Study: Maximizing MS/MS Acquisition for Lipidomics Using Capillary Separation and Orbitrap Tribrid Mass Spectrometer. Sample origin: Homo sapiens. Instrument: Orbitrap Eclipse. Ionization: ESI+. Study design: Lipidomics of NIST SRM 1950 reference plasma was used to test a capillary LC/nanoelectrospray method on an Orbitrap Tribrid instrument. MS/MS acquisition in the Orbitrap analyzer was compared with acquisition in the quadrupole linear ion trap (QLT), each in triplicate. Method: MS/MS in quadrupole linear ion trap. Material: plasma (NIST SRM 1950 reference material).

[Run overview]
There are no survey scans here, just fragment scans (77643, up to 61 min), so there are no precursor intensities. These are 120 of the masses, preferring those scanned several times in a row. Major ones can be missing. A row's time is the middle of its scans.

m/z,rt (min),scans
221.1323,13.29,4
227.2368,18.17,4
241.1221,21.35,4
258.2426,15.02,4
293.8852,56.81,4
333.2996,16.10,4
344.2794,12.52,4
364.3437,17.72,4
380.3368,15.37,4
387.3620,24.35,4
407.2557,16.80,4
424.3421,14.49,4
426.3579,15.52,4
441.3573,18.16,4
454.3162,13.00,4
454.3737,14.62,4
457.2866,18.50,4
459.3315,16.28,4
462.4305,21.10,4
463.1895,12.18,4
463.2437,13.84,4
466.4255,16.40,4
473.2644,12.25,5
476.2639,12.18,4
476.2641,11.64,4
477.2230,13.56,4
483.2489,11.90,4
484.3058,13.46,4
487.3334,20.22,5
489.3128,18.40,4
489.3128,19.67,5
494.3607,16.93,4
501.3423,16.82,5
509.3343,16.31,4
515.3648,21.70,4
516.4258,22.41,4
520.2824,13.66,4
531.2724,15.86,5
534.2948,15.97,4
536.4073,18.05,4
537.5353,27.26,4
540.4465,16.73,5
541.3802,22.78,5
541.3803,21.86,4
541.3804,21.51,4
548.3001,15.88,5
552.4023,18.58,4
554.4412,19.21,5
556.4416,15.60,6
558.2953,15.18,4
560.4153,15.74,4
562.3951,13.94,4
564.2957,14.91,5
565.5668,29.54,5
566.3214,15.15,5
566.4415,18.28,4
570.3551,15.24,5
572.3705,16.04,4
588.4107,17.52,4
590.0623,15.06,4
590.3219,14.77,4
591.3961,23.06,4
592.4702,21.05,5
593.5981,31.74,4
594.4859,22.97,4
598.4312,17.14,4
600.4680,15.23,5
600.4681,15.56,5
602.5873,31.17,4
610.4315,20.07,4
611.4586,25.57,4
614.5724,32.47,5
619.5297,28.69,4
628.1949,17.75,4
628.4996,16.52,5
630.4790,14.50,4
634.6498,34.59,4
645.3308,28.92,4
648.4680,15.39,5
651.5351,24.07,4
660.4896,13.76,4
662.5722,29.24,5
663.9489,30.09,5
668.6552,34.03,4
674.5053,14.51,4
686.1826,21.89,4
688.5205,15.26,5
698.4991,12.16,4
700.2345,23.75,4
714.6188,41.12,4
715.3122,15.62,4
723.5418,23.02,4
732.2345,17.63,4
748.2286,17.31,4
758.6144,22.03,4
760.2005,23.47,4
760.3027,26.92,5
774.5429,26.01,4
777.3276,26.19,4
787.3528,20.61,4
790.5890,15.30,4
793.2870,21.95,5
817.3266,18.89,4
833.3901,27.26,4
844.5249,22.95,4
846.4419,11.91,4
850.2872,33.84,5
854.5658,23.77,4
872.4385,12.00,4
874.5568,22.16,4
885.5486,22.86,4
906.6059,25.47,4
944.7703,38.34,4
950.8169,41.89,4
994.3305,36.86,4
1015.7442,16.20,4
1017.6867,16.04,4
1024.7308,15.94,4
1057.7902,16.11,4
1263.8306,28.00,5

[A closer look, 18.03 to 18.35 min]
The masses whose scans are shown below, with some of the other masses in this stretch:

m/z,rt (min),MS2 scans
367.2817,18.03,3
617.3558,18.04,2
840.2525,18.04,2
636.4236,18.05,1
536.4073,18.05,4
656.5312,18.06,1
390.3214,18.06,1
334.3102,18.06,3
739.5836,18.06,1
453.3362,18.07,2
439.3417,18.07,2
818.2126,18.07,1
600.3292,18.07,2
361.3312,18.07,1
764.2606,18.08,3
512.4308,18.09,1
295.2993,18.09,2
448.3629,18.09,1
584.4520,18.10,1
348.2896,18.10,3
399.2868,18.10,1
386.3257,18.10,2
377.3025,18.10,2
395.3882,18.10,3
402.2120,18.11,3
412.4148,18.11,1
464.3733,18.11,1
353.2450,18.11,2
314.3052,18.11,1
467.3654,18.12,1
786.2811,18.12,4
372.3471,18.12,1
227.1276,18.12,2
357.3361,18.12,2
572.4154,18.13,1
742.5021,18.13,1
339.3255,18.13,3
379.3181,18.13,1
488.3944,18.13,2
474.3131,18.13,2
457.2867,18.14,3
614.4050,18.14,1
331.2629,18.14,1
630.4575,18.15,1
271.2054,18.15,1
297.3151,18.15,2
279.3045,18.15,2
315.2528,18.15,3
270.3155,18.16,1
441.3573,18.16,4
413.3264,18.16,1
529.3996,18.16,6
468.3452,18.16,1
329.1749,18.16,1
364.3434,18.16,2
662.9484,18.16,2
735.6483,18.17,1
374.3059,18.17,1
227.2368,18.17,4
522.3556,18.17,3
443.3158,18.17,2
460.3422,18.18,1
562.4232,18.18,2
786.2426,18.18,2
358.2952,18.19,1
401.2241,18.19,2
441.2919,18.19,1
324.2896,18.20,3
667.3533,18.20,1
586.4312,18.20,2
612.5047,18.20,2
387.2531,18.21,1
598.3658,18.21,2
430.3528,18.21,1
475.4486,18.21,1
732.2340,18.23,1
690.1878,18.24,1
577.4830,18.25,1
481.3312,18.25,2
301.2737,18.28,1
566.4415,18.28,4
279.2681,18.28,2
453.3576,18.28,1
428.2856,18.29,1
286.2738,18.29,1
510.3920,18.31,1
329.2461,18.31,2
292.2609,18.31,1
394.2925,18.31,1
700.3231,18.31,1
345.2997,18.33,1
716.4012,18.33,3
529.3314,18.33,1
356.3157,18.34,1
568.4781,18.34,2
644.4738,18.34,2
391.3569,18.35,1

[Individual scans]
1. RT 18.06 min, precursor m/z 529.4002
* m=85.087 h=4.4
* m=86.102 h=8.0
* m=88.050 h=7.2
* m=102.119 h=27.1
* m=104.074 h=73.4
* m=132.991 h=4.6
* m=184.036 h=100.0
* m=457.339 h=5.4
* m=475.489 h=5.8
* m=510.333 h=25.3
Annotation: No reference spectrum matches. Tentative formulas, best first: C28H59NaO5P+ 0.25.

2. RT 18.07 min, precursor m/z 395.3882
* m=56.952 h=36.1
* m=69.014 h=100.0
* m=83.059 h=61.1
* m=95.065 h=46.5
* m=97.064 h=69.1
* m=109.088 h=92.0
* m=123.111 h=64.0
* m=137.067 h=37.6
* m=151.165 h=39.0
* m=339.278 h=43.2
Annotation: The ion is C26H51O2+. This scan alone may not settle the call.

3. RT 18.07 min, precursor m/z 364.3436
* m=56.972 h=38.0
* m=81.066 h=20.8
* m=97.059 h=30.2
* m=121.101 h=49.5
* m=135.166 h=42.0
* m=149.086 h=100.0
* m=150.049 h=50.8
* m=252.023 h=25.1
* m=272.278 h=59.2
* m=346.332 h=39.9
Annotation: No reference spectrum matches. No confident formula. Neutral losses: H2O to 346.332.

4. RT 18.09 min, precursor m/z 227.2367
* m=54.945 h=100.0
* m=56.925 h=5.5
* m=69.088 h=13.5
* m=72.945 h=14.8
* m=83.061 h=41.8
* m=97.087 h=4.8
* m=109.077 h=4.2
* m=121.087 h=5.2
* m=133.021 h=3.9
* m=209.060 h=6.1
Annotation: The ion is C15H31O+. This scan alone may not settle the call. Some main peaks are unassigned, so the spectrum may be mixed.

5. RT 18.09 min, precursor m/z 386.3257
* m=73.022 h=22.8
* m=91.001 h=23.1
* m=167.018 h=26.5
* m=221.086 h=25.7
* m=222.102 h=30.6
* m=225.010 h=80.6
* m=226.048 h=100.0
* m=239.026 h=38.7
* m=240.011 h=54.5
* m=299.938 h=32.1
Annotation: Reads as siloxane background ion. This scan alone may not settle the call.

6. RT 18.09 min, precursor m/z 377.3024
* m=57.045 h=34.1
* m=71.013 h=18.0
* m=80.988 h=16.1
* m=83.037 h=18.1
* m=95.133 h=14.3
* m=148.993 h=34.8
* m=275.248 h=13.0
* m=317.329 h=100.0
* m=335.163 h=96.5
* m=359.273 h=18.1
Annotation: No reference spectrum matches. No confident formula.

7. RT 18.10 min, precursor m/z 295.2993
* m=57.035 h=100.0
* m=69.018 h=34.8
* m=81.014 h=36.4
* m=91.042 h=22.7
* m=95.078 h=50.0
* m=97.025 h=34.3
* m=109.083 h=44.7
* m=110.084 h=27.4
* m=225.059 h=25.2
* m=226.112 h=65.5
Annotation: The ion is C20H39O+. This scan alone may not settle the call. Some main peaks are unassigned, so the spectrum may be mixed.

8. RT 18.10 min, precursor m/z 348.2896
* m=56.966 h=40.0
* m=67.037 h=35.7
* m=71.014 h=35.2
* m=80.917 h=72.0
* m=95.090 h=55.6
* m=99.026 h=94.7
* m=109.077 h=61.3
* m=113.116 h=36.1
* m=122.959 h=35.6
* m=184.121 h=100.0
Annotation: Best ion formula, uncertain: C22H38NO2+. Some main peaks are unassigned, so the spectrum may be mixed.

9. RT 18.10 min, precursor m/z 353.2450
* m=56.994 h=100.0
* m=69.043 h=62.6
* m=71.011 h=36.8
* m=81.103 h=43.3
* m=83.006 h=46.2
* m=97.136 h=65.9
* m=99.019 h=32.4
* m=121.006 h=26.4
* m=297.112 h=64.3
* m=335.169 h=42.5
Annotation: Best ion formula, uncertain: C22H34NaO2+. Another ion of the same compound would help confirm this.

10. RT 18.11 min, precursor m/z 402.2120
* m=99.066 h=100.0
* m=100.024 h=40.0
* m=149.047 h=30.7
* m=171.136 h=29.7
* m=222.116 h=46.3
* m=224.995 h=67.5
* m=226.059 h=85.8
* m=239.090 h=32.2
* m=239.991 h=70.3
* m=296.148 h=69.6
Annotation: Reads as siloxane background ion. This scan alone may not settle the call.

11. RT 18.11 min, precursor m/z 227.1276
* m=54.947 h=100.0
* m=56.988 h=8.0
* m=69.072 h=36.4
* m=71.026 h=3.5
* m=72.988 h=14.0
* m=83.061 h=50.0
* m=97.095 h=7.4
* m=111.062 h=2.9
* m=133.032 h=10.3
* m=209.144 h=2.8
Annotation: The ion is C12H19O4+. This scan alone may not settle the call. Some main peaks are unassigned, so the spectrum may be mixed.

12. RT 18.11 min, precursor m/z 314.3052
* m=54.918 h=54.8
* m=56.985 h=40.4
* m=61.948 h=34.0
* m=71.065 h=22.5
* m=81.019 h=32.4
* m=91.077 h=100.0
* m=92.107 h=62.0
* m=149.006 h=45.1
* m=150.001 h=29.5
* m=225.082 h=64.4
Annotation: Best ion formula, uncertain: C19H40NO2+. Some main peaks are unassigned, so the spectrum may be mixed.

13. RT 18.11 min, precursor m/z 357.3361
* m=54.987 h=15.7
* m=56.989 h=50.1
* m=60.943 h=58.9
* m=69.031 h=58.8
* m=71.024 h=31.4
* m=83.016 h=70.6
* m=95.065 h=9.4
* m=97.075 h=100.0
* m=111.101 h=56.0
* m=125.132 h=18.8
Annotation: The ion is C22H45O3+. This scan alone may not settle the call. Some main peaks are unassigned, so the spectrum may be mixed.

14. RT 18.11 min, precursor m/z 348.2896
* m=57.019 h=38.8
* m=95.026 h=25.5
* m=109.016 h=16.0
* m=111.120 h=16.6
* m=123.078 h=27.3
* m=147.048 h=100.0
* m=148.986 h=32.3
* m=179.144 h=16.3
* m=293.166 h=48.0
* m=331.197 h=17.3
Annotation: Best ion formula, uncertain: C22H38NO2+. Some main peaks are unassigned, so the spectrum may be mixed.

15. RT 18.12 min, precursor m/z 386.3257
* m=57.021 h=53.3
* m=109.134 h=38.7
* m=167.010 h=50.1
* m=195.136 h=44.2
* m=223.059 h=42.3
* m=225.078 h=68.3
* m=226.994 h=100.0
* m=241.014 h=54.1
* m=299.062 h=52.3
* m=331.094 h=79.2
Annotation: Reads as siloxane background ion. This scan alone may not settle the call.

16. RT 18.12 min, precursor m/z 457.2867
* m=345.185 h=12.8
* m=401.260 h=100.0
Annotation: Best ion formula, uncertain: C28H42O3P+. This scan alone may not settle the call.
Chance of each structure for C28H41O3P [M+H]+: CC(C)(C)c1cc(C(C)(C)C)c2op(O)oc3c(C(C)(C)C)cc(C(C)(C)C)cc3c2c1: 0.17; not listed: 0.83

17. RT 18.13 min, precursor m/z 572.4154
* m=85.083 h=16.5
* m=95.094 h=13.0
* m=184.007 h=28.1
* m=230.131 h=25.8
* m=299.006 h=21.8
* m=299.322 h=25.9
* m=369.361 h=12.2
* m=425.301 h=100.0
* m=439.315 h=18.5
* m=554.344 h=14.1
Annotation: The ion is C31H58NO8+. This scan alone may not settle the call.

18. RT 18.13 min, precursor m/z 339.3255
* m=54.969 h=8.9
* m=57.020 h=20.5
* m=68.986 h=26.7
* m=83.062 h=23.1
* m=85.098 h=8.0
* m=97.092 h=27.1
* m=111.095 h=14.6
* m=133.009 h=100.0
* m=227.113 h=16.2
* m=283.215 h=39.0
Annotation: The ion is C22H43O2+. This scan alone may not settle the call. Some main peaks are unassigned, so the spectrum may be mixed.

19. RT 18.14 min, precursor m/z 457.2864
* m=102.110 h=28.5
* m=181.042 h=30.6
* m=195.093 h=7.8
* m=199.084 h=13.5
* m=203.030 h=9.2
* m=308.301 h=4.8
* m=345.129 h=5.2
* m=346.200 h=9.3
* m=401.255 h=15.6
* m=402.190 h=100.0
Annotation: Best ion formula, uncertain: C28H42O3P+. This scan alone may not settle the call. Some main peaks are unassigned, so the spectrum may be mixed.

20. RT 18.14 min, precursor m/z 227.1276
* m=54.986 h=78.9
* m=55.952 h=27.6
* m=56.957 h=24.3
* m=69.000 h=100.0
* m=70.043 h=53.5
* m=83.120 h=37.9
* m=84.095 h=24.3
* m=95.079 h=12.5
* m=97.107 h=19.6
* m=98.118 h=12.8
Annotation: The ion is C12H19O4+. This scan alone may not settle the call. Some main peaks are unassigned, so the spectrum may be mixed.

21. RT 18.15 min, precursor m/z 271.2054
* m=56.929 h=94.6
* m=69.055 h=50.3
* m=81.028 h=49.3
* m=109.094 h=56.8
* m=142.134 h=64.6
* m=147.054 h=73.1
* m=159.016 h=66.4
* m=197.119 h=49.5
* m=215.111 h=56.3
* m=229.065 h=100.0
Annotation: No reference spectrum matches. No confident formula.

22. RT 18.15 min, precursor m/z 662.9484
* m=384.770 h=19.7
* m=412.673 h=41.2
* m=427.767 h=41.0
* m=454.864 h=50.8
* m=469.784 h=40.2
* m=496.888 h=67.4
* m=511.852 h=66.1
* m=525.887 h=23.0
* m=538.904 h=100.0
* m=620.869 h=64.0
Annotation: Reads as inorganic or metal-containing ion.

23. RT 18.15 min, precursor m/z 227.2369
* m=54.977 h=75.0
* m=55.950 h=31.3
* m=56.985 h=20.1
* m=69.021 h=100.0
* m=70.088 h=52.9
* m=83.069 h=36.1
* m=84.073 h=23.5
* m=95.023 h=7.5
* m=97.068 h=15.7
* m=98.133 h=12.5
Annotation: The ion is C15H31O+. This scan alone may not settle the call. Some main peaks are unassigned, so the spectrum may be mixed.

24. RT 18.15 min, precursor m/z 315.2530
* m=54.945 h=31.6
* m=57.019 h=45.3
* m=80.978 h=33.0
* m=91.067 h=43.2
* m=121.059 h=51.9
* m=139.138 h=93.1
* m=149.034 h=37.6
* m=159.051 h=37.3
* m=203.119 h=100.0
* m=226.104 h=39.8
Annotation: Best ion formula, uncertain: C18H35O4+. Some main peaks are unassigned, so the spectrum may be mixed.

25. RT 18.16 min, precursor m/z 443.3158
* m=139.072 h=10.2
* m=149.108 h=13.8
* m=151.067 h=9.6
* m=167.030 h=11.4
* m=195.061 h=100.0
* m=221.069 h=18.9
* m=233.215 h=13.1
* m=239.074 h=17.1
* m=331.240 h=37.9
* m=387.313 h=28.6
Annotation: Best ion formula, uncertain: C28H43O4+. This scan alone may not settle the call. Some main peaks are unassigned, so the spectrum may be mixed.

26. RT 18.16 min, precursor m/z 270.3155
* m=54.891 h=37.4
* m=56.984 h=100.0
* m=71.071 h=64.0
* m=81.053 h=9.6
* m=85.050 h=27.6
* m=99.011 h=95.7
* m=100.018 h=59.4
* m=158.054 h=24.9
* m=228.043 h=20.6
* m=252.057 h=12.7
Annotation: Best ion formula, uncertain: C18H40N+. Some main peaks are unassigned, so the spectrum may be mixed.

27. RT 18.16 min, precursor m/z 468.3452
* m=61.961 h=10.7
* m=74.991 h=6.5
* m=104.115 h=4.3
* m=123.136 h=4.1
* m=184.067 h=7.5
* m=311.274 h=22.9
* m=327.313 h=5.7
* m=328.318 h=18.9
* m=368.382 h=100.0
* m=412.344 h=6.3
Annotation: Best ion formula, uncertain: C23H51NO6P+.

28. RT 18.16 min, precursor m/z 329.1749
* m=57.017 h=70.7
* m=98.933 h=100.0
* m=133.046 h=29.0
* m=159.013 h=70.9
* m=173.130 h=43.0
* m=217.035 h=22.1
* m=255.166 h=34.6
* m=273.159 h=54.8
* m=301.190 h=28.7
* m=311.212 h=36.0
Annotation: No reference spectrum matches. No confident formula.

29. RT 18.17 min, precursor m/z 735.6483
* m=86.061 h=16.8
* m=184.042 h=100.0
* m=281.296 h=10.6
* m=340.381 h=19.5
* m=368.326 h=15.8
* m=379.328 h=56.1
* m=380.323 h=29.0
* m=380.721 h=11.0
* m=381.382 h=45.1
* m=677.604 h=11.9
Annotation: Best ion formula, uncertain: C44H88NaO6+. Another ion of the same compound would help confirm this. Some main peaks are unassigned, so the spectrum may be mixed.

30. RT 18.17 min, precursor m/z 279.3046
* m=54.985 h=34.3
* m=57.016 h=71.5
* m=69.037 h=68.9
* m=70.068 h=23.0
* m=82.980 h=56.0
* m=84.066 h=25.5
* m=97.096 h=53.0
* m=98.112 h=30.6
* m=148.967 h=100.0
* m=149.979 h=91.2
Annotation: The ion is C20H39+. This scan alone may not settle the call. Some main peaks are unassigned, so the spectrum may be mixed.

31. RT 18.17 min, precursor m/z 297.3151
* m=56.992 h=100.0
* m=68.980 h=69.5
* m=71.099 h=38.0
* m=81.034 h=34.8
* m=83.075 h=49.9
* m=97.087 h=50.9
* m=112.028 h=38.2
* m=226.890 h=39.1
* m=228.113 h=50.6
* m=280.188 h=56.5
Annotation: The ion is C20H41O+. This scan alone may not settle the call. Some main peaks are unassigned, so the spectrum may be mixed.

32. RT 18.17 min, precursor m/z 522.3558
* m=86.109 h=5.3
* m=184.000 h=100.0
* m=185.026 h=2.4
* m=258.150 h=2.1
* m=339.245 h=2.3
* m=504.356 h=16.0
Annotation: Best ion formula, uncertain: C26H53NO7P+.
Peaks: m/z 184.000 C3H7NO6P+

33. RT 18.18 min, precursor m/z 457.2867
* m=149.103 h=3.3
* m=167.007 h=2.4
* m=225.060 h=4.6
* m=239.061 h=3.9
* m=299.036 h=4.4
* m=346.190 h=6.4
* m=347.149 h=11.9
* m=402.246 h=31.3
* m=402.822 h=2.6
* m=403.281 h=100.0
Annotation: Best ion formula, uncertain: C28H42O3P+. This scan alone may not settle the call. Some main peaks are unassigned, so the spectrum may be mixed.

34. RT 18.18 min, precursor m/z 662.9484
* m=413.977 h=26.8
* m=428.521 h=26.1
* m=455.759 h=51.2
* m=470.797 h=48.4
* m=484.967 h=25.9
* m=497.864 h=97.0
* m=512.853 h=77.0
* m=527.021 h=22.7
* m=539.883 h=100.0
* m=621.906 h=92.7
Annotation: Reads as inorganic or metal-containing ion.

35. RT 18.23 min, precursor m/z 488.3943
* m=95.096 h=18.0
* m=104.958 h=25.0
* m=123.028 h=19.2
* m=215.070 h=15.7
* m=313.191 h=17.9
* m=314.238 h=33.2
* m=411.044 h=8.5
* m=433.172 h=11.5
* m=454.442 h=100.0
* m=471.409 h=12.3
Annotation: The ion is C27H54NO6+. This scan alone may not settle the call. Some main peaks are unassigned, so the spectrum may be mixed.

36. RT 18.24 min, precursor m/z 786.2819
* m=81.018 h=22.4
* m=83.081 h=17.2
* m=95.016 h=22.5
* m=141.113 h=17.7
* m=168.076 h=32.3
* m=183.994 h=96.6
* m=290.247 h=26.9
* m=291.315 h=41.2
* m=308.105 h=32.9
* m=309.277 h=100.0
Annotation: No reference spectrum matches. No confident formula.

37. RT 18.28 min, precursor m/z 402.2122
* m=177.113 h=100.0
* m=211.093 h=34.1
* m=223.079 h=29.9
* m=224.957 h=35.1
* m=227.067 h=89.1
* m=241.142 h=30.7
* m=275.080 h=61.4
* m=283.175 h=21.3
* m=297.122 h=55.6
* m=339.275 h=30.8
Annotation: Reads as siloxane background ion. This scan alone may not settle the call.

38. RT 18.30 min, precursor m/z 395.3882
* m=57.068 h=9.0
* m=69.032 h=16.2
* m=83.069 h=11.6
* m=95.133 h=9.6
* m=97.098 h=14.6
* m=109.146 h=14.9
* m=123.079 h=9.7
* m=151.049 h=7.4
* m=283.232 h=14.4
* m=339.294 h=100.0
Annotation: The ion is C26H51O2+. This scan alone may not settle the call. Some main peaks are unassigned, so the spectrum may be mixed.

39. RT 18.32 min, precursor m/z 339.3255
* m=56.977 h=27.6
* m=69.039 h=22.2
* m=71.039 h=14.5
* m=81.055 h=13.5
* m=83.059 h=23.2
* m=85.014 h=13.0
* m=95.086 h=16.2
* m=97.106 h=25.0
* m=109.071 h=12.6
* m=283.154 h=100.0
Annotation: The ion is C22H43O2+. This scan alone may not settle the call. Some main peaks are unassigned, so the spectrum may be mixed.

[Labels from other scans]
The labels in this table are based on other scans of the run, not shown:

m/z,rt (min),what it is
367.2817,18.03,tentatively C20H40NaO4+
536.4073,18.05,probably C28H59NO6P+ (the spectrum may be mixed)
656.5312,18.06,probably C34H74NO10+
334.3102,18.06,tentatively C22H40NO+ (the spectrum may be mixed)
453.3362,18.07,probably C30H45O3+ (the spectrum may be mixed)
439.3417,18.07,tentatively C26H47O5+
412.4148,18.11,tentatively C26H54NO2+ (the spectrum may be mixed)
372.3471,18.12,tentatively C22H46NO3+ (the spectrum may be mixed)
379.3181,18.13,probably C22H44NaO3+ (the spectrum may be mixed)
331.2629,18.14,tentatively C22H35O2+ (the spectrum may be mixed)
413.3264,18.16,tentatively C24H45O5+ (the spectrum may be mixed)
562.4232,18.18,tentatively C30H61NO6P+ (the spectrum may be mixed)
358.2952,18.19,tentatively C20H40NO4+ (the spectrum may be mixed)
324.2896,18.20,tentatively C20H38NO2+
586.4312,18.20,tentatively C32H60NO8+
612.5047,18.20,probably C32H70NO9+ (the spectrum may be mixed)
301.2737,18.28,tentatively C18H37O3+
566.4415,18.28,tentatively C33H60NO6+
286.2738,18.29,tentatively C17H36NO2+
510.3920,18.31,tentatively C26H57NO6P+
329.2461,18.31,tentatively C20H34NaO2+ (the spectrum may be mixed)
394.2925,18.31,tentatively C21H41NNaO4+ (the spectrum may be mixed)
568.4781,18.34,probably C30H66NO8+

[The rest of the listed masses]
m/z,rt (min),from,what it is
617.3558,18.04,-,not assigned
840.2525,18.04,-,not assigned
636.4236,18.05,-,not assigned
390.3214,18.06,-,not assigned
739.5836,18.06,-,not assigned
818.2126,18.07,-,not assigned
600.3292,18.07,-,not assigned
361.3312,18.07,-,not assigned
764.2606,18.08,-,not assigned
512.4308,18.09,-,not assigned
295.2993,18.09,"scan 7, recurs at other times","probably C20H39O+ (the spectrum may be mixed) (perhaps background, or a peak's tail)"
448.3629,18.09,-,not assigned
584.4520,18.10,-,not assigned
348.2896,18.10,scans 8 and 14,tentatively C22H38NO2+ (the spectrum may be mixed)
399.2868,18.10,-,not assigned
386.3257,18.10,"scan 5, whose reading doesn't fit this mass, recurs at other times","not assigned (perhaps background, or a peak's tail)"
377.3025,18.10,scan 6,not assigned
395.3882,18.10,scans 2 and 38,probably C26H51O2+
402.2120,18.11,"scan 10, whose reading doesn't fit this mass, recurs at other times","not assigned (perhaps background, or a peak's tail)"
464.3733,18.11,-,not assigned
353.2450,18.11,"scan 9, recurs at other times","tentatively C22H34NaO2+ (perhaps background, or a peak's tail)"
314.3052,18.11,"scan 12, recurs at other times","tentatively C19H40NO2+ (the spectrum may be mixed) (perhaps background, or a peak's tail)"
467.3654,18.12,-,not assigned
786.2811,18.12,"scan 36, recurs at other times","not assigned (perhaps background, or a peak's tail)"
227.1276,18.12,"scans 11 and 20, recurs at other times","probably C12H19O4+ (the spectrum may be mixed) (perhaps background, or a peak's tail)"
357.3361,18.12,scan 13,probably C22H45O3+ (the spectrum may be mixed)
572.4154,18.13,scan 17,probably C31H58NO8+
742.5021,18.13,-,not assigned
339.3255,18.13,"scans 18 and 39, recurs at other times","probably C22H43O2+ (the spectrum may be mixed) (perhaps background, or a peak's tail)"
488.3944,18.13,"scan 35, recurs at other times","probably C27H54NO6+ (the spectrum may be mixed) (perhaps background, or a peak's tail)"
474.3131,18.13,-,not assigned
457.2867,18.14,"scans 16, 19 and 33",tentatively C28H42O3P+
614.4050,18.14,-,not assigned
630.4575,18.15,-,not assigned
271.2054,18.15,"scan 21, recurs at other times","not assigned (perhaps background, or a peak's tail)"
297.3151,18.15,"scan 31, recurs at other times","probably C20H41O+ (the spectrum may be mixed) (perhaps background, or a peak's tail)"
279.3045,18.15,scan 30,probably C20H39+ (the spectrum may be mixed)
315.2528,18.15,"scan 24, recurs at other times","tentatively C18H35O4+ (the spectrum may be mixed) (perhaps background, or a peak's tail)"
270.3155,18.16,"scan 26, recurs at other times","tentatively C18H40N+ (the spectrum may be mixed) (perhaps background, or a peak's tail)"
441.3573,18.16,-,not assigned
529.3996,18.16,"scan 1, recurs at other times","not assigned (perhaps background, or a peak's tail)"
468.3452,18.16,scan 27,tentatively C23H51NO6P+
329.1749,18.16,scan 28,not assigned
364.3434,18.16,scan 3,not assigned
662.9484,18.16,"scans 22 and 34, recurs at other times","probably an inorganic or metal-containing ion (perhaps background, or a peak's tail)"
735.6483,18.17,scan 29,tentatively C44H88NaO6+ (the spectrum may be mixed)
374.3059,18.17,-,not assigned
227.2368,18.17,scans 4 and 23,probably C15H31O+ (the spectrum may be mixed)
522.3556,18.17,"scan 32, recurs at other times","tentatively C26H53NO7P+ (perhaps background, or a peak's tail)"
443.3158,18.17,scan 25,tentatively C28H43O4+ (the spectrum may be mixed)
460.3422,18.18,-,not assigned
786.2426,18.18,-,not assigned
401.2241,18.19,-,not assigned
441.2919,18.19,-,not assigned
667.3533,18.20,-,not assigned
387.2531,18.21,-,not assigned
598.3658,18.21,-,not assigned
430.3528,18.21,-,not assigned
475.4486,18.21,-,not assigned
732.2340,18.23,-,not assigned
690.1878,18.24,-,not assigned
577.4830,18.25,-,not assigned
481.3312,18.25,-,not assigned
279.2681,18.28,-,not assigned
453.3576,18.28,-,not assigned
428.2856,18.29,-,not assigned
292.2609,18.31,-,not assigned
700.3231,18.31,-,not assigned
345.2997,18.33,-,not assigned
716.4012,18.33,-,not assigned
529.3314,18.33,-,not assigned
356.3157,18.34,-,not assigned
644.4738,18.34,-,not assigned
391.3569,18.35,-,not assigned